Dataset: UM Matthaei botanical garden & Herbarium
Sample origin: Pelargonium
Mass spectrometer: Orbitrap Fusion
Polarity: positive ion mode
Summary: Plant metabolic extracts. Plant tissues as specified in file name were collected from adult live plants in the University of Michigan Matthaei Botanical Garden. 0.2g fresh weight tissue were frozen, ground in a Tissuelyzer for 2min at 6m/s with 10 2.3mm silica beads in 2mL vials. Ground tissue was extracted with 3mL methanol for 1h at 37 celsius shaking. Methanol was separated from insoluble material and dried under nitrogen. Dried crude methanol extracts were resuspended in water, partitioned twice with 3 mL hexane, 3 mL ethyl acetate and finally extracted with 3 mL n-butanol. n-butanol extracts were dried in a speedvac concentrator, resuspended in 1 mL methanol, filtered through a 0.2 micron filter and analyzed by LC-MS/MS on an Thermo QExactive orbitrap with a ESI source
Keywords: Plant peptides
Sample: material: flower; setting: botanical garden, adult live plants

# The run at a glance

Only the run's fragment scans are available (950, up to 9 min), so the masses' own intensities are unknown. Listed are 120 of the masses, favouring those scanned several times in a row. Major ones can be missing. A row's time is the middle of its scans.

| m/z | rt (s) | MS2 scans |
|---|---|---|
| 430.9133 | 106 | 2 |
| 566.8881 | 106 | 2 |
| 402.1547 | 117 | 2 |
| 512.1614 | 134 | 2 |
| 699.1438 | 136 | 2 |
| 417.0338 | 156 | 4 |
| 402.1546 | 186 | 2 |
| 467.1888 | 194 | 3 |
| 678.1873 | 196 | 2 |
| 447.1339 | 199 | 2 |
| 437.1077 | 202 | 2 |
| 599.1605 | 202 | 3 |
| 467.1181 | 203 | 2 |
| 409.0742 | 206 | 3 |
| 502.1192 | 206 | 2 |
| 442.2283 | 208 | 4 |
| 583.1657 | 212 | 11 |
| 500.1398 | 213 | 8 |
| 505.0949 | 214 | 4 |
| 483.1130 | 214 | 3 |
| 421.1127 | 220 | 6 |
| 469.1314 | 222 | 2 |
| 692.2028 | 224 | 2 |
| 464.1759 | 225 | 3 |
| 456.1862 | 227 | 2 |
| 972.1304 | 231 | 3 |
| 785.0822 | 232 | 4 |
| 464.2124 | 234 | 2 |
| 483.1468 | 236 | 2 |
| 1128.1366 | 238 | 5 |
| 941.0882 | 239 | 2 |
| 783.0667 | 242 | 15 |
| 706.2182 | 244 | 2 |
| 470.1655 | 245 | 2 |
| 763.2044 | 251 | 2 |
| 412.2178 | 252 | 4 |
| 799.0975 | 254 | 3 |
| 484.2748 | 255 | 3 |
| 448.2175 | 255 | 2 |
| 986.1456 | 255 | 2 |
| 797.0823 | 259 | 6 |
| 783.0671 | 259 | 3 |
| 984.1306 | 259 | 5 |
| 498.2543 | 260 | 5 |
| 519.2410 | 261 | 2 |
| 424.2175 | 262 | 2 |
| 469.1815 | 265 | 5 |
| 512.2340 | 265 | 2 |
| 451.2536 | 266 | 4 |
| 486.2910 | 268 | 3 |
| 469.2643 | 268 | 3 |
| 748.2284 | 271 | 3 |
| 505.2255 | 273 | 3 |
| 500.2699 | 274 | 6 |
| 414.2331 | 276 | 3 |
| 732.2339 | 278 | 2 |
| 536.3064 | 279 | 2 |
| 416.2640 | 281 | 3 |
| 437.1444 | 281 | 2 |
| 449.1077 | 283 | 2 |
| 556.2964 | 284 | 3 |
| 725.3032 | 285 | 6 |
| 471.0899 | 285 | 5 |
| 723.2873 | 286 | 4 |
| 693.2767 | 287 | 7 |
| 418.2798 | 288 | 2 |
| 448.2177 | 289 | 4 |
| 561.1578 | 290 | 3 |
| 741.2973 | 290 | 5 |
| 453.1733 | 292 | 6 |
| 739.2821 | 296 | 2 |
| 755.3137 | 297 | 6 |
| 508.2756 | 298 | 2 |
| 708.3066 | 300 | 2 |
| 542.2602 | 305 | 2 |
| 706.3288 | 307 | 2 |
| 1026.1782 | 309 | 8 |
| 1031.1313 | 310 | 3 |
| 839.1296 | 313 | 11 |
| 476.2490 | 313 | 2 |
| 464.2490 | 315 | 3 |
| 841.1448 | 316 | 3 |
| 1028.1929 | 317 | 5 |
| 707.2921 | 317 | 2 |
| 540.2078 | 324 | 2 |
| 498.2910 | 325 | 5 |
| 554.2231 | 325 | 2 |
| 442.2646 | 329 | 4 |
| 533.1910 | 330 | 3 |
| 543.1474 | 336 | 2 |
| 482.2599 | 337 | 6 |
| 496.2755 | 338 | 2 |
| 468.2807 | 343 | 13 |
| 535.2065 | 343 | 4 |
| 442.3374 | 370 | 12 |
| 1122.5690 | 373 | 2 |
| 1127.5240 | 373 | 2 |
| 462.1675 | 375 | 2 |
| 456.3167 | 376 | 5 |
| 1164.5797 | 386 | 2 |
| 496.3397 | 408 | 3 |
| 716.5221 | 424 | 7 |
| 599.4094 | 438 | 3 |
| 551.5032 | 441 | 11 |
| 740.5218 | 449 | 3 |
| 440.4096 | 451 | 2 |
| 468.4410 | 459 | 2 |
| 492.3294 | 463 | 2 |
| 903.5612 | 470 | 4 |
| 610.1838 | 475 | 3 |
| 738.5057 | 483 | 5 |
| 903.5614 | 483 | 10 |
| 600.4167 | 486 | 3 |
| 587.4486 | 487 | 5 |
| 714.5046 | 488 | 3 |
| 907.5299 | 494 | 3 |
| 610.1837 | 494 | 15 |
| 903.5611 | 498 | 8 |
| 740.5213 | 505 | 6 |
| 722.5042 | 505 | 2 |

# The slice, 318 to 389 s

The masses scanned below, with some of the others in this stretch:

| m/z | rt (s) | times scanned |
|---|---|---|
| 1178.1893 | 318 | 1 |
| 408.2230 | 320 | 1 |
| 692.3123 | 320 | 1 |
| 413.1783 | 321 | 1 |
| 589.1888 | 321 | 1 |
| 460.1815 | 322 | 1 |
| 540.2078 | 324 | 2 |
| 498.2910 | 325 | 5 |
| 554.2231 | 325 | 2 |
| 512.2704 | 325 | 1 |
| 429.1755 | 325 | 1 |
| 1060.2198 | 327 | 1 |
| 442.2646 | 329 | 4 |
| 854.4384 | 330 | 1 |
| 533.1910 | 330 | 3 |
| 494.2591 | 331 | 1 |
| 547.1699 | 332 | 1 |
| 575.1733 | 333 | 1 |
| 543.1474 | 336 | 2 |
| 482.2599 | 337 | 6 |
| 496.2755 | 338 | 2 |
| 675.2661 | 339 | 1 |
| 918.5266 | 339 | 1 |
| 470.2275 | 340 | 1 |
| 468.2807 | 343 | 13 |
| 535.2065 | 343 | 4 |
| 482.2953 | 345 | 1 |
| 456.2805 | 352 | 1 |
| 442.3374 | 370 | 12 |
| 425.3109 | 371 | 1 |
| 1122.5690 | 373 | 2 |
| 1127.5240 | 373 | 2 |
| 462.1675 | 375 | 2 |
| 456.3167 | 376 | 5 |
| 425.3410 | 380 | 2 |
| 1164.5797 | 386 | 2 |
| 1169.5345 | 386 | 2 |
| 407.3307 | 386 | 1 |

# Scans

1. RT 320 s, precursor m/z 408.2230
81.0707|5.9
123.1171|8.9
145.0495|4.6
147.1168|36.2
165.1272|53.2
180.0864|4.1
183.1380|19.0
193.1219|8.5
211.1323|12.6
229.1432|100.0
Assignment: Ion C18H34NO9+, likely [M+NH4]+ of C18H30O9; structure open.
Peak formulas, by exact mass: m/z 81.0707 C6H9+; m/z 123.1171 C9H15+; m/z 145.0495 C6H9O4+; m/z 147.1168 C11H15+; m/z 165.1272 C11H17O+; m/z 180.0864 C6H14NO5+; m/z 183.1380 C11H19O2+; m/z 193.1219 C12H17O2+; m/z 211.1323 C12H19O3+; m/z 229.1432 C12H21O4+

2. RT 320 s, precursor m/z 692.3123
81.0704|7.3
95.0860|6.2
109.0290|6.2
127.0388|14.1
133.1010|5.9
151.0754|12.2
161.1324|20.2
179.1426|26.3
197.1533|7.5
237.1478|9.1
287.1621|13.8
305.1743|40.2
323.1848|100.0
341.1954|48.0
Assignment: Ion C31H50NO16+, likely [M+NH4]+ of C31H46O16; structure open.
Peak formulas, by exact mass: m/z 81.0704 C6H9+; m/z 95.0860 C7H11+; m/z 109.0290 C6H5O2+; m/z 127.0388 C6H7O3+; m/z 133.1010 C10H13+; m/z 151.0754 C9H11O2+; m/z 161.1324 C12H17+; m/z 179.1426 C12H19O+; m/z 197.1533 C12H21O2+; m/z 237.1478 C14H21O3+; m/z 305.1743 C18H25O4+; m/z 323.1848 C18H27O5+; m/z 341.1954 C18H29O6+

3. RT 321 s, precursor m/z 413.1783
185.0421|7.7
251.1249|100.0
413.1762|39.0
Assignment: Comes out with scan 1, and the two masses fit one molecule, C18H30O9, as [M+NH4]+ there and [M+Na]+ here. The ion is then C18H30NaO9+.
Peak formulas, by exact mass: m/z 185.0421 C6H10NaO5+; m/z 251.1249 C12H20NaO4+; m/z 413.1762 C18H30NaO9+ precursor

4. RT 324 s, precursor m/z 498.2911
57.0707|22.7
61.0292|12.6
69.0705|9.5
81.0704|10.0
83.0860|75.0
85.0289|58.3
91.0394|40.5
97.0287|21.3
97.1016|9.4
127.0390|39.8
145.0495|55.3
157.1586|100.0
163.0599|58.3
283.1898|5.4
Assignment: Ion C22H44NO11+, likely [M+NH4]+ of C22H40O11; structure open.
Peak formulas, by exact mass: m/z 57.0707 C4H9+; m/z 61.0292 C2H5O2+; m/z 69.0705 C5H9+; m/z 81.0704 C6H9+; m/z 83.0860 C6H11+; m/z 85.0289 C4H5O2+; m/z 91.0394 C3H7O3+; m/z 97.0287 C5H5O2+; m/z 97.1016 C7H13+; m/z 127.0390 C6H7O3+; m/z 145.0495 C6H9O4+; m/z 157.1586 C10H21O+; m/z 163.0599 C6H11O5+
Ranked candidates for C22H40O11 [M+NH4]+: CC(C)=CCCC(C)CCOC1OC(CO)C(OC2OC(CO)C(O)C(O)C2O)C(O)C1O 8%; CC1CCC(C(C)C)C(OC2OC(CO)C(O)C(O)C2OC2OC(CO)C(O)C(O)C2O)C1 4%; other 88%

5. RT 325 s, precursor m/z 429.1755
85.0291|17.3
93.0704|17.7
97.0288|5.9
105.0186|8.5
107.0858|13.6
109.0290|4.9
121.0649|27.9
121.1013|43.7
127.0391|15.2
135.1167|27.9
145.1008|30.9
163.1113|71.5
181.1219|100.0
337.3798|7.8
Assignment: Ion C20H29O10+, likely [M+H]+ of C20H28O10; structure open.
Peak formulas, by exact mass: m/z 85.0291 C4H5O2+; m/z 93.0704 C7H9+; m/z 97.0288 C5H5O2+; m/z 105.0186 C3H5O4+; m/z 107.0858 C8H11+; m/z 109.0290 C6H5O2+; m/z 121.0649 C8H9O+; m/z 121.1013 C9H13+; m/z 127.0391 C6H7O3+; m/z 135.1167 C10H15+; m/z 145.1008 C11H13+; m/z 163.1113 C11H15O+; m/z 181.1219 C11H17O2+

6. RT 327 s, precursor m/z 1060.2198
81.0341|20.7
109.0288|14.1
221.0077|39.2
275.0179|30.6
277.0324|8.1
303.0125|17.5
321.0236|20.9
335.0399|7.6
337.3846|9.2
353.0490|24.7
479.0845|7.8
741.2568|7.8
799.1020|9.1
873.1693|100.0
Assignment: Best ion formula, uncertain: C46H46NO28+.
Peak formulas, by exact mass: m/z 81.0341 C5H5O+; m/z 109.0288 C6H5O2+; m/z 275.0179 C13H7O7+; m/z 321.0236 C14H9O9+; m/z 335.0399 C15H11O9+; m/z 799.1020 C35H27O22+; m/z 873.1693 C39H37O23+

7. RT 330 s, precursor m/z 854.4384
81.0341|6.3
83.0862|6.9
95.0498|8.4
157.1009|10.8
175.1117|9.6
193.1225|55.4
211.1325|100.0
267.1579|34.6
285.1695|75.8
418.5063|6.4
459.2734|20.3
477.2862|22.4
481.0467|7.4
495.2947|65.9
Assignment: Best ion formula, uncertain: C39H68NO19+.
Peak formulas, by exact mass: m/z 81.0341 C5H5O+; m/z 83.0862 C6H11+; m/z 95.0498 C6H7O+; m/z 157.1009 C12H13+; m/z 175.1117 C12H15O+; m/z 193.1225 C12H17O2+; m/z 211.1325 C12H19O3+; m/z 285.1695 C15H25O5+; m/z 459.2734 C27H39O6+; m/z 477.2862 C27H41O7+; m/z 495.2947 C27H43O8+

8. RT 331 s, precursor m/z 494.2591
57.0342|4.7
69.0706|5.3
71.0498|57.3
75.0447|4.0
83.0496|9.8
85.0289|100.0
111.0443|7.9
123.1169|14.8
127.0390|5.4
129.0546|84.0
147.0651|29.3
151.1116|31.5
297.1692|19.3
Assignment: Ion C22H40NO11+, likely [M+NH4]+ of C22H36O11; structure open.
Peak formulas, by exact mass: m/z 57.0342 C3H5O+; m/z 69.0706 C5H9+; m/z 71.0498 C4H7O+; m/z 75.0447 C3H7O2+; m/z 83.0496 C5H7O+; m/z 85.0289 C4H5O2+; m/z 111.0443 C6H7O2+; m/z 123.1169 C9H15+; m/z 127.0390 C6H7O3+; m/z 129.0546 C6H9O3+; m/z 147.0651 C6H11O4+; m/z 151.1116 C10H15O+; m/z 297.1692 C16H25O5+
Ranked candidates for C22H36O11 [M+NH4]+: CC(C)=CCCC(C)=CC(=O)OC1OC(COC2OC(C)C(O)C(O)C2O)C(O)C(O)C1O 22%; other 78%

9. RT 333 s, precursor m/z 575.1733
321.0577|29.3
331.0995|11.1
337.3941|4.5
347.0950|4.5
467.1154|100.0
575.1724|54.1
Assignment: [M+Na]+ of C26H32O13; probably benzyl 2-neohesperidosyloxy-6-hydroxybenzoate, CC1OC(OC2C(Oc3cccc(O)c3C(=O)OCc3ccccc3)OC(CO)C(O)C2O)C(O)C(O)C1O or a near isomer. Class: Organooxygen compounds.
Peak formulas, by exact mass: m/z 321.0577 C13H14NaO8+; m/z 331.0995 C12H20NaO9+; m/z 347.0950 C12H20NaO10+; m/z 467.1154 C19H24NaO12+; m/z 575.1724 C26H32NaO13+ precursor
Ranked candidates for C26H32O13 [M+Na]+: benzyl 2-neohesperidosyloxy-6-hydroxybenzoate, CC1OC(OC2C(Oc3cccc(O)c3C(=O)OCc3ccccc3)OC(CO)C(O)C2O)C(O)C(O)C1O 11%; other 89%

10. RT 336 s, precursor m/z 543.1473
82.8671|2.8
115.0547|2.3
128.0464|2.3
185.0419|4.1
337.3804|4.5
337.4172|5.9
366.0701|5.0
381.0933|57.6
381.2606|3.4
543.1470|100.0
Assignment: Best ion formula, uncertain: C25H28NaO12+.
Peak formulas, by exact mass: m/z 115.0547 C9H7+; m/z 185.0419 C6H10NaO5+; m/z 381.0933 C19H18NaO7+; m/z 543.1470 C25H28NaO12+ precursor
Ranked candidates for C25H28O12 [M+Na]+: COc1cc(O)c2c(=O)c(OC)c(-c3cc(C)c(OC)cc3OC3OC(CO)C(O)C(O)C3O)oc2c1 17%; Quercetin 5,7,3',4'-tetramethyl ether 3-galactoside, COc1cc(OC)c2c(=O)c(OC3OC(CO)C(O)C(O)C3O)c(-c3ccc(OC)c(OC)c3)oc2c1 10%; Lethedoside b, COc1cc(OC2OC(CO)C(O)C(O)C2O)c2c(=O)cc(-c3cc(OC)c(OC)c(OC)c3)oc2c1 8%; CCCOc1cc(OC2OC(CO)C(O)C(O)C2O)cc2oc(-c3ccc(O)c(O)c3)c(OC)c(=O)c12 5%; COc1ccc(OC)c(-c2oc3cc(OC)c(OC)cc3c(=O)c2OC2OC(CO)C(O)C(O)C2O)c1 5%; other 55%

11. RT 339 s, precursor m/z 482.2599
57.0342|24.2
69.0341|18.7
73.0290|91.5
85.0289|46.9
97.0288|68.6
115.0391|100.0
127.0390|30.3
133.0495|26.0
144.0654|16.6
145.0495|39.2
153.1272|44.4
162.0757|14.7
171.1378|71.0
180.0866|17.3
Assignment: Level 3: related to the [M+NH4]+ ion of 1-Octen-3-yl primeveroside, C=CC(CCCCC)OC1OC(COC2OCC(O)C(O)C2O)C(O)C(O)C1O, with +C2H2O (+42.0106 Da). So [M+NH4]+ of C21H36O11. The scaffold is a hypothesis.
Peak formulas, by exact mass: m/z 57.0342 C3H5O+; m/z 69.0341 C4H5O+; m/z 73.0290 C3H5O2+; m/z 85.0289 C4H5O2+; m/z 97.0288 C5H5O2+; m/z 115.0391 C5H7O3+; m/z 127.0390 C6H7O3+; m/z 133.0495 C5H9O4+; m/z 145.0495 C6H9O4+; m/z 153.1272 C10H17O+; m/z 180.0866 C6H14NO5+

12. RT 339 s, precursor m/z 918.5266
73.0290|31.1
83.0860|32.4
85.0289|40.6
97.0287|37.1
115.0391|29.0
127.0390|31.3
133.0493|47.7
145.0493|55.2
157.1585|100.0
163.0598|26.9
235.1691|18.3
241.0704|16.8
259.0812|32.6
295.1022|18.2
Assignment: Ion C42H80NO20+, likely [2M+NH4]+ of C21H38O10; structure open. Another ion of the same compound would help confirm this.
Peak formulas, by exact mass: m/z 73.0290 C3H5O2+; m/z 83.0860 C6H11+; m/z 85.0289 C4H5O2+; m/z 97.0287 C5H5O2+; m/z 115.0391 C5H7O3+; m/z 127.0390 C6H7O3+; m/z 133.0493 C5H9O4+; m/z 145.0493 C6H9O4+; m/z 157.1585 C10H21O+; m/z 163.0598 C6H11O5+; m/z 235.1691 C15H23O2+; m/z 241.0704 C11H13O6+; m/z 259.0812 C11H15O7+; m/z 295.1022 C11H19O9+

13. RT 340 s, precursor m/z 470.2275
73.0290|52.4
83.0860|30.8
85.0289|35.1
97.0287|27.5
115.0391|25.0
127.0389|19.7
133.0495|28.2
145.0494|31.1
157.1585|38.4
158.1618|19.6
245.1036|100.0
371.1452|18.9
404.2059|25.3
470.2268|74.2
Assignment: Low-mass fragments fit 157.1585 C10H21O+, 133.0495 C5H9O4+, 127.0389 C6H7O3+, 115.0391 C5H7O3+, 97.0287 C5H5O2+, 85.0289 C4H5O2+, 83.0860 C6H11+, 73.0290 C3H5O2+.

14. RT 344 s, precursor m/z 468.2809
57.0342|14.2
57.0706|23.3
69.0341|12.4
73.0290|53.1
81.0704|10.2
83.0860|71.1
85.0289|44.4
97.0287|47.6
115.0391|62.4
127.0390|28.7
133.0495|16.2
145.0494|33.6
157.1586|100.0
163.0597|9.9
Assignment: Elutes with scan 12, and the two masses fit one molecule, C21H38O10, as [2M+NH4]+ there and [M+NH4]+ here. [M+NH4]+ of C21H38O10; a weak lead is CC(C)=CCCC(C)CCOC1OC(COC2OCC(O)C(O)C2O)C(O)C(O)C1O or something close to it.
Peak formulas, by exact mass: m/z 57.0342 C3H5O+; m/z 57.0706 C4H9+; m/z 69.0341 C4H5O+; m/z 73.0290 C3H5O2+; m/z 81.0704 C6H9+; m/z 83.0860 C6H11+; m/z 85.0289 C4H5O2+; m/z 97.0287 C5H5O2+; m/z 115.0391 C5H7O3+; m/z 127.0390 C6H7O3+; m/z 133.0495 C5H9O4+; m/z 145.0494 C6H9O4+; m/z 157.1586 C10H21O+; m/z 163.0597 C6H11O5+
Ranked candidates for C21H38O10 [M+NH4]+: CC(C)=CCCC(C)CCOC1OC(COC2OCC(O)C(O)C2O)C(O)C(O)C1O 18%; other 82%

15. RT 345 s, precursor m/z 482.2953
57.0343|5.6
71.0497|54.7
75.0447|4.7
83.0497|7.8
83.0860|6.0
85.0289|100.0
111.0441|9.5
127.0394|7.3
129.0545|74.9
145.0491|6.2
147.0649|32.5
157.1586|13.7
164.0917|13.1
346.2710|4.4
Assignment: Ion C22H44NO10+, likely [M+NH4]+ of C22H40O10; structure open. Class: Fatty Acyls.
Peak formulas, by exact mass: m/z 57.0343 C3H5O+; m/z 71.0497 C4H7O+; m/z 75.0447 C3H7O2+; m/z 83.0497 C5H7O+; m/z 83.0860 C6H11+; m/z 85.0289 C4H5O2+; m/z 111.0441 C6H7O2+; m/z 127.0394 C6H7O3+; m/z 129.0545 C6H9O3+; m/z 145.0491 C6H9O4+; m/z 147.0649 C6H11O4+; m/z 157.1586 C10H21O+; m/z 164.0917 C6H14NO4+

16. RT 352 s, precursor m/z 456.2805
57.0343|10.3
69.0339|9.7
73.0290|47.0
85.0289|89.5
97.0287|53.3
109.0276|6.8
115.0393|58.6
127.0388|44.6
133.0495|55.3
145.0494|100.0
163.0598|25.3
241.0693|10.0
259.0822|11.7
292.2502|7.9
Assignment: [M+NH4]+ of C20H38O10; a weak lead is CCCCCCCCOC1OC(COC2OC(C)C(O)C(O)C2O)C(O)C(O)C1O or something close to it. Class: Fatty Acyls.
Peak formulas, by exact mass: m/z 57.0343 C3H5O+; m/z 69.0339 C4H5O+; m/z 73.0290 C3H5O2+; m/z 85.0289 C4H5O2+; m/z 97.0287 C5H5O2+; m/z 109.0276 C6H5O2+; m/z 115.0393 C5H7O3+; m/z 127.0388 C6H7O3+; m/z 133.0495 C5H9O4+; m/z 145.0494 C6H9O4+; m/z 163.0598 C6H11O5+

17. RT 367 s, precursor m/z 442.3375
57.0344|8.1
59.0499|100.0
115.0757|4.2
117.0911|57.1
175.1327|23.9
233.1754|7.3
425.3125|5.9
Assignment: [M+NH4]+ of C21H44O8, probably PPG (7), CC(O)COC(C)COC(C)COC(C)COC(C)COC(C)COC(C)CO. Class: Organooxygen compounds.
Peak formulas, by exact mass: m/z 57.0344 C3H5O+; m/z 59.0499 C3H7O+; m/z 115.0757 C6H11O2+; m/z 117.0911 C6H13O2+; m/z 175.1327 C9H19O3+; m/z 233.1754 C12H25O4+; m/z 425.3125 C21H45O8+
Ranked candidates for C21H44O8 [M+NH4]+: PPG (7), CC(O)COC(C)COC(C)COC(C)COC(C)COC(C)COC(C)CO 86%; CC(O)COCC(C)OCC(C)OCC(C)OCC(C)OCC(C)OCC(C)O 3%; other 11%

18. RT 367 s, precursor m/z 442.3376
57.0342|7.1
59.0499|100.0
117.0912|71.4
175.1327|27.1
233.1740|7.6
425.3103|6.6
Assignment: [M+NH4]+ of C21H44O8, probably PPG (7), CC(O)COC(C)COC(C)COC(C)COC(C)COC(C)COC(C)CO. Class: Organooxygen compounds.
Peak formulas, by exact mass: m/z 57.0342 C3H5O+; m/z 59.0499 C3H7O+; m/z 117.0912 C6H13O2+; m/z 175.1327 C9H19O3+; m/z 233.1740 C12H25O4+; m/z 425.3103 C21H45O8+
Ranked candidates for C21H44O8 [M+NH4]+: PPG (7), CC(O)COC(C)COC(C)COC(C)COC(C)COC(C)COC(C)CO 86%; CC(O)COCC(C)OCC(C)OCC(C)OCC(C)OCC(C)OCC(C)O 3%; other 11%

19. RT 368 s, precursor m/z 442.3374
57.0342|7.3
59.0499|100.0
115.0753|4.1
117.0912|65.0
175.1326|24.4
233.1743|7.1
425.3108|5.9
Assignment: [M+NH4]+ of C21H44O8, probably PPG (7), CC(O)COC(C)COC(C)COC(C)COC(C)COC(C)COC(C)CO. Class: Organooxygen compounds.
Peak formulas, by exact mass: m/z 57.0342 C3H5O+; m/z 59.0499 C3H7O+; m/z 115.0753 C6H11O2+; m/z 117.0912 C6H13O2+; m/z 175.1326 C9H19O3+; m/z 233.1743 C12H25O4+; m/z 425.3108 C21H45O8+
Ranked candidates for C21H44O8 [M+NH4]+: PPG (7), CC(O)COC(C)COC(C)COC(C)COC(C)COC(C)COC(C)CO 86%; CC(O)COCC(C)OCC(C)OCC(C)OCC(C)OCC(C)OCC(C)O 3%; other 11%

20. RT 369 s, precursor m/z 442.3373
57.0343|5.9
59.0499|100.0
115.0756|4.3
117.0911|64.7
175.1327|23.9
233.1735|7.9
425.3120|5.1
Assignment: [M+NH4]+ of C21H44O8, probably PPG (7), CC(O)COC(C)COC(C)COC(C)COC(C)COC(C)COC(C)CO. Class: Organooxygen compounds.
Peak formulas, by exact mass: m/z 57.0343 C3H5O+; m/z 59.0499 C3H7O+; m/z 115.0756 C6H11O2+; m/z 117.0911 C6H13O2+; m/z 175.1327 C9H19O3+; m/z 425.3120 C21H45O8+
Ranked candidates for C21H44O8 [M+NH4]+: PPG (7), CC(O)COC(C)COC(C)COC(C)COC(C)COC(C)COC(C)CO 86%; CC(O)COCC(C)OCC(C)OCC(C)OCC(C)OCC(C)OCC(C)O 3%; other 11%

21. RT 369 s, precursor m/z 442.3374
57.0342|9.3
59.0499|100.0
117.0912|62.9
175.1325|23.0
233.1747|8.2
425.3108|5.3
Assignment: [M+NH4]+ of C21H44O8, probably PPG (7), CC(O)COC(C)COC(C)COC(C)COC(C)COC(C)COC(C)CO. Class: Organooxygen compounds.
Peak formulas, by exact mass: m/z 57.0342 C3H5O+; m/z 59.0499 C3H7O+; m/z 117.0912 C6H13O2+; m/z 175.1325 C9H19O3+; m/z 233.1747 C12H25O4+; m/z 425.3108 C21H45O8+
Ranked candidates for C21H44O8 [M+NH4]+: PPG (7), CC(O)COC(C)COC(C)COC(C)COC(C)COC(C)COC(C)CO 86%; CC(O)COCC(C)OCC(C)OCC(C)OCC(C)OCC(C)OCC(C)O 3%; other 11%

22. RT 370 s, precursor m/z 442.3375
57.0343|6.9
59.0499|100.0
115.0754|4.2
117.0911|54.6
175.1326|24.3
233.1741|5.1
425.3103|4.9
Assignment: [M+NH4]+ of C21H44O8, probably PPG (7), CC(O)COC(C)COC(C)COC(C)COC(C)COC(C)COC(C)CO. Class: Organooxygen compounds.
Peak formulas, by exact mass: m/z 57.0343 C3H5O+; m/z 59.0499 C3H7O+; m/z 115.0754 C6H11O2+; m/z 117.0911 C6H13O2+; m/z 175.1326 C9H19O3+; m/z 233.1741 C12H25O4+; m/z 425.3103 C21H45O8+
Ranked candidates for C21H44O8 [M+NH4]+: PPG (7), CC(O)COC(C)COC(C)COC(C)COC(C)COC(C)COC(C)CO 86%; CC(O)COCC(C)OCC(C)OCC(C)OCC(C)OCC(C)OCC(C)O 3%; other 11%

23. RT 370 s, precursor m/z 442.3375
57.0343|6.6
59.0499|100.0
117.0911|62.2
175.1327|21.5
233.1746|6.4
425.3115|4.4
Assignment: [M+NH4]+ of C21H44O8, probably PPG (7), CC(O)COC(C)COC(C)COC(C)COC(C)COC(C)COC(C)CO. Class: Organooxygen compounds.
Peak formulas, by exact mass: m/z 57.0343 C3H5O+; m/z 59.0499 C3H7O+; m/z 117.0911 C6H13O2+; m/z 175.1327 C9H19O3+; m/z 233.1746 C12H25O4+; m/z 425.3115 C21H45O8+
Ranked candidates for C21H44O8 [M+NH4]+: PPG (7), CC(O)COC(C)COC(C)COC(C)COC(C)COC(C)COC(C)CO 86%; CC(O)COCC(C)OCC(C)OCC(C)OCC(C)OCC(C)OCC(C)O 3%; other 11%

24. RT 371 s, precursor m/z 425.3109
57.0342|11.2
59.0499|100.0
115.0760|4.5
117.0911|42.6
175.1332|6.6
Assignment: Appears at about the same time as scan 17, and the two masses fit one molecule, C21H44O8, as [M+NH4]+ there and [M+H]+ here. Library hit: PPG (7); C21H44O8; [M+H]+; C(C)(COC(C)COC(C)CO)OCC(C)OCC(C)OCC(C)OCC(C)O. Belongs to Organooxygen compounds.
Peak formulas, by exact mass: m/z 57.0342 C3H5O+; m/z 59.0499 C3H7O+; m/z 115.0760 C6H11O2+; m/z 117.0911 C6H13O2+; m/z 175.1332 C9H19O3+

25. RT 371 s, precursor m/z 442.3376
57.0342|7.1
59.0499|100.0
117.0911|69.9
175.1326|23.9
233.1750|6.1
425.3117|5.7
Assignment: [M+NH4]+ of C21H44O8, probably PPG (7), CC(O)COC(C)COC(C)COC(C)COC(C)COC(C)COC(C)CO. Class: Organooxygen compounds.
Peak formulas, by exact mass: m/z 57.0342 C3H5O+; m/z 59.0499 C3H7O+; m/z 117.0911 C6H13O2+; m/z 175.1326 C9H19O3+; m/z 233.1750 C12H25O4+; m/z 425.3117 C21H45O8+
Ranked candidates for C21H44O8 [M+NH4]+: PPG (7), CC(O)COC(C)COC(C)COC(C)COC(C)COC(C)COC(C)CO 86%; CC(O)COCC(C)OCC(C)OCC(C)OCC(C)OCC(C)OCC(C)O 3%; other 11%

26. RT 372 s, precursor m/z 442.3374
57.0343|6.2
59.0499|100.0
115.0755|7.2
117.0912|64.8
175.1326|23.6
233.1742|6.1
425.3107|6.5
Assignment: [M+NH4]+ of C21H44O8, probably PPG (7), CC(O)COC(C)COC(C)COC(C)COC(C)COC(C)COC(C)CO. Class: Organooxygen compounds.
Peak formulas, by exact mass: m/z 57.0343 C3H5O+; m/z 59.0499 C3H7O+; m/z 115.0755 C6H11O2+; m/z 117.0912 C6H13O2+; m/z 175.1326 C9H19O3+; m/z 233.1742 C12H25O4+; m/z 425.3107 C21H45O8+
Ranked candidates for C21H44O8 [M+NH4]+: PPG (7), CC(O)COC(C)COC(C)COC(C)COC(C)COC(C)COC(C)CO 86%; CC(O)COCC(C)OCC(C)OCC(C)OCC(C)OCC(C)OCC(C)O 3%; other 11%

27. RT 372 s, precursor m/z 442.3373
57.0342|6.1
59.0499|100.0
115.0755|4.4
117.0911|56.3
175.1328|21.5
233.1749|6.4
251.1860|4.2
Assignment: [M+NH4]+ of C21H44O8, probably PPG (7), CC(O)COC(C)COC(C)COC(C)COC(C)COC(C)COC(C)CO. Class: Organooxygen compounds.
Peak formulas, by exact mass: m/z 57.0342 C3H5O+; m/z 59.0499 C3H7O+; m/z 115.0755 C6H11O2+; m/z 117.0911 C6H13O2+; m/z 175.1328 C9H19O3+; m/z 233.1749 C12H25O4+; m/z 251.1860 C12H27O5+
Ranked candidates for C21H44O8 [M+NH4]+: PPG (7), CC(O)COC(C)COC(C)COC(C)COC(C)COC(C)COC(C)CO 86%; CC(O)COCC(C)OCC(C)OCC(C)OCC(C)OCC(C)OCC(C)O 3%; other 11%

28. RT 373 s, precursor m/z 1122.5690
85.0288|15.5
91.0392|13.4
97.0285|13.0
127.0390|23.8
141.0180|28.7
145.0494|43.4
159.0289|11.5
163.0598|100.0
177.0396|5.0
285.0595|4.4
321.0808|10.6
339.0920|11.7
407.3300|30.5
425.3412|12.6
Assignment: Ion C53H88NO24+, likely [M+NH4]+ of C53H84O24; structure open. Class: Organooxygen compounds.
Peak formulas, by exact mass: m/z 85.0288 C4H5O2+; m/z 91.0392 C3H7O3+; m/z 97.0285 C5H5O2+; m/z 127.0390 C6H7O3+; m/z 141.0180 C6H5O4+; m/z 145.0494 C6H9O4+; m/z 159.0289 C6H7O5+; m/z 163.0598 C6H11O5+; m/z 177.0396 C6H9O6+; m/z 321.0808 C12H17O10+; m/z 339.0920 C12H19O11+; m/z 407.3300 C29H43O+; m/z 425.3412 C29H45O2+
Ranked candidates for C53H84O24 [M+NH4]+: Camellidin II, CC1(C)CCC2C(=O)CC3(C)C(=CCC4C5(C)CCC(OC6OC(C(=O)O)C(O)C(OC7OC(CO)C(O)C(O)C7OC7OC(CO)C(O)C(O)C7O)C6OC6OC(CO)C(O)C(O)C6O)C(C)(C)C5CCC43C)C2(O)C1 20%; Camellioside a, CC1(C)CCC2(O)C(=O)CC3(C)C(=CCC4C5(C)CCC(OC6OC(C(=O)O)C(O)C(OC7OC(CO)C(O)C(O)C7OC7OC(CO)C(O)C(O)C7O)C6OC6OC(CO)C(O)C(O)C6O)C(C)(C)C5CCC43C)C2C1 16%; CC1(C)CCC2C(=O)CC3(C)C(=CCC4C5(C)CCC(OC6OC(C(=O)O)C(O)C(O)C6OC6OC(CO)C(OC7OC(CO)C(O)C(O)C7OC7OC(CO)C(O)C(O)C7O)C(O)C6O)C(C)(C)C5CCC43C)C2(O)C1 6%; CC1(C)CCC2C(=O)CC3(C)C(=CCC4C5(C)CCC(OC6OC(C(=O)O)C(OC7OC(CO)C(O)C(O)C7OC7OC(CO)C(O)C(O)C7O)C(O)C6OC6OC(CO)C(O)C(O)C6O)C(C)(C)C5CCC43C)C2(O)C1 3%; CC1(C)CC(OC2OCC(O)C(O)C2O)C2(C)CCC3(C)C(=CC(=O)C4C5(C)CCC(OC6OC(C(=O)O)C(O)C(O)C6OC6OC(CO)C(O)C(OC7OC(CO)C(O)C(O)C7O)C6O)C(C)(CO)C5CCC43C)C2C1 3%; other 52%

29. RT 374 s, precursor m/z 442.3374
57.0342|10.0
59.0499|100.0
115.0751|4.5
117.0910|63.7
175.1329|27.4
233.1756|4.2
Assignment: [M+NH4]+ of C21H44O8, probably PPG (7), CC(O)COC(C)COC(C)COC(C)COC(C)COC(C)COC(C)CO. Class: Organooxygen compounds.
Peak formulas, by exact mass: m/z 57.0342 C3H5O+; m/z 59.0499 C3H7O+; m/z 115.0751 C6H11O2+; m/z 117.0910 C6H13O2+; m/z 175.1329 C9H19O3+; m/z 233.1756 C12H25O4+
Ranked candidates for C21H44O8 [M+NH4]+: PPG (7), CC(O)COC(C)COC(C)COC(C)COC(C)COC(C)COC(C)CO 85%; CC(O)COCC(C)OCC(C)OCC(C)OCC(C)OCC(C)OCC(C)O 3%; other 12%

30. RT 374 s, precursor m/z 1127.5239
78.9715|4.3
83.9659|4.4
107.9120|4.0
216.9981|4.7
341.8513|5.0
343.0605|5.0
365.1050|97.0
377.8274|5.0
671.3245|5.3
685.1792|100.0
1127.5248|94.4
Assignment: Appears at about the same time as scan 28, and together they fit one molecule, C53H84O24, as [M+NH4]+ there and [M+Na]+ here. [M+Na]+ of C53H84O24; a weak lead is Camellidin II, CC1(C)CCC2C(=O)CC3(C)C(=CCC4C5(C)CCC(OC6OC(C(=O)O)C(O)C(OC7OC(CO)C(O)C(O)C7OC7OC(CO)C(O)C(O)C7O)C6OC6OC(CO)C(O)C(O)C6O)C(C)(C)C5CCC43C)C2(O)C1 or something close to it. Class: Organooxygen compounds.
Peak formulas, by exact mass: m/z 216.9981 C7H5O8+; m/z 343.0605 C21H11O5+; m/z 365.1050 C12H22NaO11+; m/z 671.3245 C31H52NaO14+; m/z 685.1792 C24H38NaO21+; m/z 1127.5248 C53H84NaO24+ precursor
Ranked candidates for C53H84O24 [M+Na]+: Camellidin II, CC1(C)CCC2C(=O)CC3(C)C(=CCC4C5(C)CCC(OC6OC(C(=O)O)C(O)C(OC7OC(CO)C(O)C(O)C7OC7OC(CO)C(O)C(O)C7O)C6OC6OC(CO)C(O)C(O)C6O)C(C)(C)C5CCC43C)C2(O)C1 39%; Camellioside a, CC1(C)CCC2(O)C(=O)CC3(C)C(=CCC4C5(C)CCC(OC6OC(C(=O)O)C(O)C(OC7OC(CO)C(O)C(O)C7OC7OC(CO)C(O)C(O)C7O)C6OC6OC(CO)C(O)C(O)C6O)C(C)(C)C5CCC43C)C2C1 16%; CC1(C)CCC2C(=O)CC3(C)C(=CCC4C5(C)CCC(OC6OC(C(=O)O)C(OC7OC(CO)C(O)C(O)C7OC7OC(CO)C(O)C(O)C7O)C(O)C6OC6OC(CO)C(O)C(O)C6O)C(C)(C)C5CCC43C)C2(O)C1 7%; CC1(C)CCC2C(=O)CC3(C)C(=CCC4C5(C)CCC(OC6OC(C(=O)O)C(O)C(O)C6OC6OC(CO)C(OC7OC(CO)C(O)C(O)C7OC7OC(CO)C(O)C(O)C7O)C(O)C6O)C(C)(C)C5CCC43C)C2(O)C1 6%; other 32%

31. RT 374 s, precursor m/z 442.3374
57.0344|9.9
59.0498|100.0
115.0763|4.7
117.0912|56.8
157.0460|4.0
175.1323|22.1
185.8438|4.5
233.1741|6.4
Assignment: [M+NH4]+ of C21H44O8, probably PPG (7), CC(O)COC(C)COC(C)COC(C)COC(C)COC(C)COC(C)CO. Class: Organooxygen compounds.
Peak formulas, by exact mass: m/z 57.0344 C3H5O+; m/z 59.0498 C3H7O+; m/z 115.0763 C6H11O2+; m/z 117.0912 C6H13O2+; m/z 175.1323 C9H19O3+; m/z 233.1741 C12H25O4+
Ranked candidates for C21H44O8 [M+NH4]+: PPG (7), CC(O)COC(C)COC(C)COC(C)COC(C)COC(C)COC(C)CO 86%; CC(O)COCC(C)OCC(C)OCC(C)OCC(C)OCC(C)OCC(C)O 3%; other 11%

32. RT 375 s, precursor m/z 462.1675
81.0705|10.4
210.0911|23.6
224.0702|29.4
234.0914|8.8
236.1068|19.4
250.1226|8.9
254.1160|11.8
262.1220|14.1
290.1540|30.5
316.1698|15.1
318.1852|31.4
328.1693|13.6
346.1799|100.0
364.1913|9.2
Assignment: Low-mass fragments fit 81.0705 C6H9+. Tentative formulas, best first: C24H29ClNO6+, score 0.09.

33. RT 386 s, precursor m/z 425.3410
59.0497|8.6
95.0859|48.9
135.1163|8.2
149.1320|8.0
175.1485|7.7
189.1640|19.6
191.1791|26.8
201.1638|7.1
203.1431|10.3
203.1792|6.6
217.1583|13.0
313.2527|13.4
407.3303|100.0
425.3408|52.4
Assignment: Ion formula C29H45O2+; adduct and structure open.
Peak formulas, by exact mass: m/z 59.0497 C3H7O+; m/z 95.0859 C7H11+; m/z 135.1163 C10H15+; m/z 149.1320 C11H17+; m/z 175.1485 C13H19+; m/z 189.1640 C14H21+; m/z 191.1791 C14H23+; m/z 201.1638 C15H21+; m/z 203.1431 C14H19O+; m/z 203.1792 C15H23+; m/z 217.1583 C15H21O+; m/z 313.2527 C22H33O+; m/z 407.3303 C29H43O+; m/z 425.3408 C29H45O2+ precursor

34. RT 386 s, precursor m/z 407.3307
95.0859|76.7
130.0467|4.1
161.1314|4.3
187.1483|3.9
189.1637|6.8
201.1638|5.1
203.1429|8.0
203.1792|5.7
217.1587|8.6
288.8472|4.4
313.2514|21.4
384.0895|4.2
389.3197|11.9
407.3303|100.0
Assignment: Ion formula C29H43O+; adduct and structure open.
Peak formulas, by exact mass: m/z 95.0859 C7H11+; m/z 187.1483 C14H19+; m/z 189.1637 C14H21+; m/z 201.1638 C15H21+; m/z 203.1429 C14H19O+; m/z 203.1792 C15H23+; m/z 217.1587 C15H21O+; m/z 389.3197 C29H41+; m/z 407.3303 C29H43O+ precursor

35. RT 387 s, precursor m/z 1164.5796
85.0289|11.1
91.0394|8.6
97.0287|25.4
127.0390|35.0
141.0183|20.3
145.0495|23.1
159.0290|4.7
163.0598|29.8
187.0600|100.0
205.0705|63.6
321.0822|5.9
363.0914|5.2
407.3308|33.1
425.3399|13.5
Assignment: [M+NH4]+ of C55H86O25; a weak lead is Camellioside B, CC(=O)OC1C(CO)OC(OC2C(OC3CCC4(C)C(CCC5(C)C4CC=C4C6CC(C)(C)CCC6(O)C(=O)CC45C)C3(C)C)OC(C(=O)O)C(O)C2OC2OC(CO)C(O)C(O)C2OC2OC(CO)C(O)C(O)C2O)C(O)C1O or something close to it.
Peak formulas, by exact mass: m/z 85.0289 C4H5O2+; m/z 91.0394 C3H7O3+; m/z 97.0287 C5H5O2+; m/z 127.0390 C6H7O3+; m/z 141.0183 C6H5O4+; m/z 145.0495 C6H9O4+; m/z 159.0290 C6H7O5+; m/z 163.0598 C6H11O5+; m/z 187.0600 C8H11O5+; m/z 205.0705 C8H13O6+; m/z 321.0822 C12H17O10+; m/z 363.0914 C14H19O11+; m/z 407.3308 C29H43O+
Ranked candidates for C55H86O25 [M+NH4]+: Camellioside B, CC(=O)OC1C(CO)OC(OC2C(OC3CCC4(C)C(CCC5(C)C4CC=C4C6CC(C)(C)CCC6(O)C(=O)CC45C)C3(C)C)OC(C(=O)O)C(O)C2OC2OC(CO)C(O)C(O)C2OC2OC(CO)C(O)C(O)C2O)C(O)C1O 15%; CC(=O)OCC1OC(OC2C(OC3CCC4(C)C(CCC5(C)C4CC=C4C6CC(C)(C)CCC6(O)C(=O)CC45C)C3(C)C)OC(C(=O)O)C(O)C2OC2OC(CO)C(O)C(O)C2OC2OC(CO)C(O)C(O)C2O)C(O)C(O)C1O (in silico) 5%; other 80%

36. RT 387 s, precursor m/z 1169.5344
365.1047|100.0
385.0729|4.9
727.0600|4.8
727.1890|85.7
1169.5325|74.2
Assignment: Comes out with scan 35, and together they fit one molecule, C55H86O25, as [M+NH4]+ there and [M+Na]+ here. So this ion is probably C55H86NaO25+.
Peak formulas, by exact mass: m/z 365.1047 C12H22NaO11+; m/z 385.0729 C14H18NaO11+; m/z 727.1890 C26H40NaO22+; m/z 1169.5325 C55H86NaO25+ precursor
Ranked candidates for C55H86O25 [M+Na]+: Camellioside B, CC(=O)OC1C(CO)OC(OC2C(OC3CCC4(C)C(CCC5(C)C4CC=C4C6CC(C)(C)CCC6(O)C(=O)CC45C)C3(C)C)OC(C(=O)O)C(O)C2OC2OC(CO)C(O)C(O)C2OC2OC(CO)C(O)C(O)C2O)C(O)C1O 45%; Camellidin I, CC(=O)OC12CC(C)(C)CCC1C(=O)CC1(C)C2=CCC2C3(C)CCC(OC4OC(C(=O)O)C(OC5OC(CO)C(O)C(O)C5OC5OC(CO)C(O)C(O)C5O)C(O)C4OC4OC(CO)C(O)C(O)C4O)C(C)(C)C3CCC21C 9%; CC(=O)OC12CC(C)(C)CCC1C(=O)CC1(C)C2=CCC2C3(C)CCC(OC4OC(C(=O)O)C(O)C(OC5OC(CO)C(O)C(O)C5OC5OC(CO)C(O)C(O)C5O)C4OC4OC(CO)C(O)C(O)C4O)C(C)(C)C3CCC21C 5%; CC(=O)OC12CC(C)(C)CCC1C(=O)CC1(C)C2=CCC2C3(C)CCC(OC4OC(C(=O)O)C(OC5OC(CO)C(OC6OC(CO)C(O)C(O)C6O)C(O)C5O)C(O)C4OC4OC(CO)C(O)C(O)C4O)C(C)(C)C3CCC21C 3%; other 38%

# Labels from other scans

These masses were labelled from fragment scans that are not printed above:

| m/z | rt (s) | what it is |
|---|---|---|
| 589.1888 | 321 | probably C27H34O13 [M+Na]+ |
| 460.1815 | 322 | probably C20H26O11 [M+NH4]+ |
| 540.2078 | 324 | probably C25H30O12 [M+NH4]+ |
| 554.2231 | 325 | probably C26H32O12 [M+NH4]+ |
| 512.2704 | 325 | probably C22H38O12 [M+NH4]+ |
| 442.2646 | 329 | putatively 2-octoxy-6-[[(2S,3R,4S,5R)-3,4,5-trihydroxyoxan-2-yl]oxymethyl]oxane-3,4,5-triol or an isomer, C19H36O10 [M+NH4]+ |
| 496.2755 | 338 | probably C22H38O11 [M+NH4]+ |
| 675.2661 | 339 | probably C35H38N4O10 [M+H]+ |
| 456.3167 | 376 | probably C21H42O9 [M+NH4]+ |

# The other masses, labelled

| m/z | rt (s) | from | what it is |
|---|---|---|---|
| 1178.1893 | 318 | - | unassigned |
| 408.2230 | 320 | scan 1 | probably C18H30O9 [M+NH4]+ |
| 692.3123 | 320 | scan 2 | probably C31H46O16 [M+NH4]+ |
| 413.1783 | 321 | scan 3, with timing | probably [M+Na]+ of the molecule that gives 408.2230 (C18H30O9) |
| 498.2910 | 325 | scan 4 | probably C22H40O11 [M+NH4]+ |
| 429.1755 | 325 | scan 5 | probably C20H28O10 [M+H]+ |
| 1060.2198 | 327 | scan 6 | tentatively C46H46NO28+ |
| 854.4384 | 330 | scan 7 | tentatively C39H68NO19+ |
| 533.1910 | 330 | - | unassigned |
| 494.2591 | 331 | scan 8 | probably C22H36O11 [M+NH4]+ |
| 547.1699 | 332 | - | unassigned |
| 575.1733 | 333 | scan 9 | likely benzyl 2-neohesperidosyloxy-6-hydroxybenzoate or an isomer, C26H32O13 [M+Na]+ |
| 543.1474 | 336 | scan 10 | tentatively C25H28NaO12+ |
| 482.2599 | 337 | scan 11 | probably C21H36O11 [M+NH4]+ |
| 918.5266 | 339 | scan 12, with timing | probably [2M+NH4]+ of the molecule that gives 468.2807 (C21H38O10) |
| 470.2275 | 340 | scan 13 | unassigned |
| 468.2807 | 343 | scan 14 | tentatively CC(C)=CCCC(C)CCOC1OC(COC2OCC(O)C(O)C2O)C(O)C(O)C1O or an isomer, C21H38O10 [M+NH4]+ |
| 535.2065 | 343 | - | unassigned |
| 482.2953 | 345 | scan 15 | probably C22H40O10 [M+NH4]+ |
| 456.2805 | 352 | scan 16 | tentatively CCCCCCCCOC1OC(COC2OC(C)C(O)C(O)C2O)C(O)C(O)C1O or an isomer, C20H38O10 [M+NH4]+ |
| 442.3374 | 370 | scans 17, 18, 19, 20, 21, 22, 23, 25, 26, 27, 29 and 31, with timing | probably [M+NH4]+ of the molecule that gives 425.3109 (putatively PPG (7)), usually a lab contaminant |
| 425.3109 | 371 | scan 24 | putatively PPG (7), C21H44O8 [M+H]+, usually a lab contaminant |
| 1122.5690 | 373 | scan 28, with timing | probably [M+NH4]+ of the molecule that gives 1127.5240 (tentatively Camellidin II or an isomer) |
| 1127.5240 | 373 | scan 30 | tentatively Camellidin II or an isomer, C53H84O24 [M+Na]+ |
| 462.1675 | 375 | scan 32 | unassigned |
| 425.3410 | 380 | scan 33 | C29H45O2+ |
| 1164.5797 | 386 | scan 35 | tentatively Camellioside B or an isomer, C55H86O25 [M+NH4]+ |
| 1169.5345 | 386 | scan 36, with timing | probably [M+Na]+ of the molecule that gives 1164.5797 (tentatively Camellioside B or an isomer) |
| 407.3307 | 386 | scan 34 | C29H43O+ |

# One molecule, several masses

- At 320 s, 2 masses probably come from one molecule, C18H30O9: 408.2230 [M+NH4]+ and 413.1783 [M+Na]+.
- At 343 s, 2 masses probably come from one molecule, tentatively CC(C)=CCCC(C)CCOC1OC(COC2OCC(O)C(O)C2O)C(O)C(O)C1O or an isomer (C21H38O10): 468.2807 [M+NH4]+ and 918.5266 [2M+NH4]+.
- At 371 s, 2 masses probably come from one molecule, putatively PPG (7) (C21H44O8), usually a lab contaminant: 425.3109 [M+H]+ and 442.3374 [M+NH4]+.
- At 373 s, 2 masses probably come from one molecule, tentatively Camellidin II or an isomer (C53H84O24): 1127.5240 [M+Na]+ and 1122.5690 [M+NH4]+.
- At 386 s, 2 masses probably come from one molecule, tentatively Camellioside B or an isomer (C55H86O25): 1164.5797 [M+NH4]+ and 1169.5345 [M+Na]+.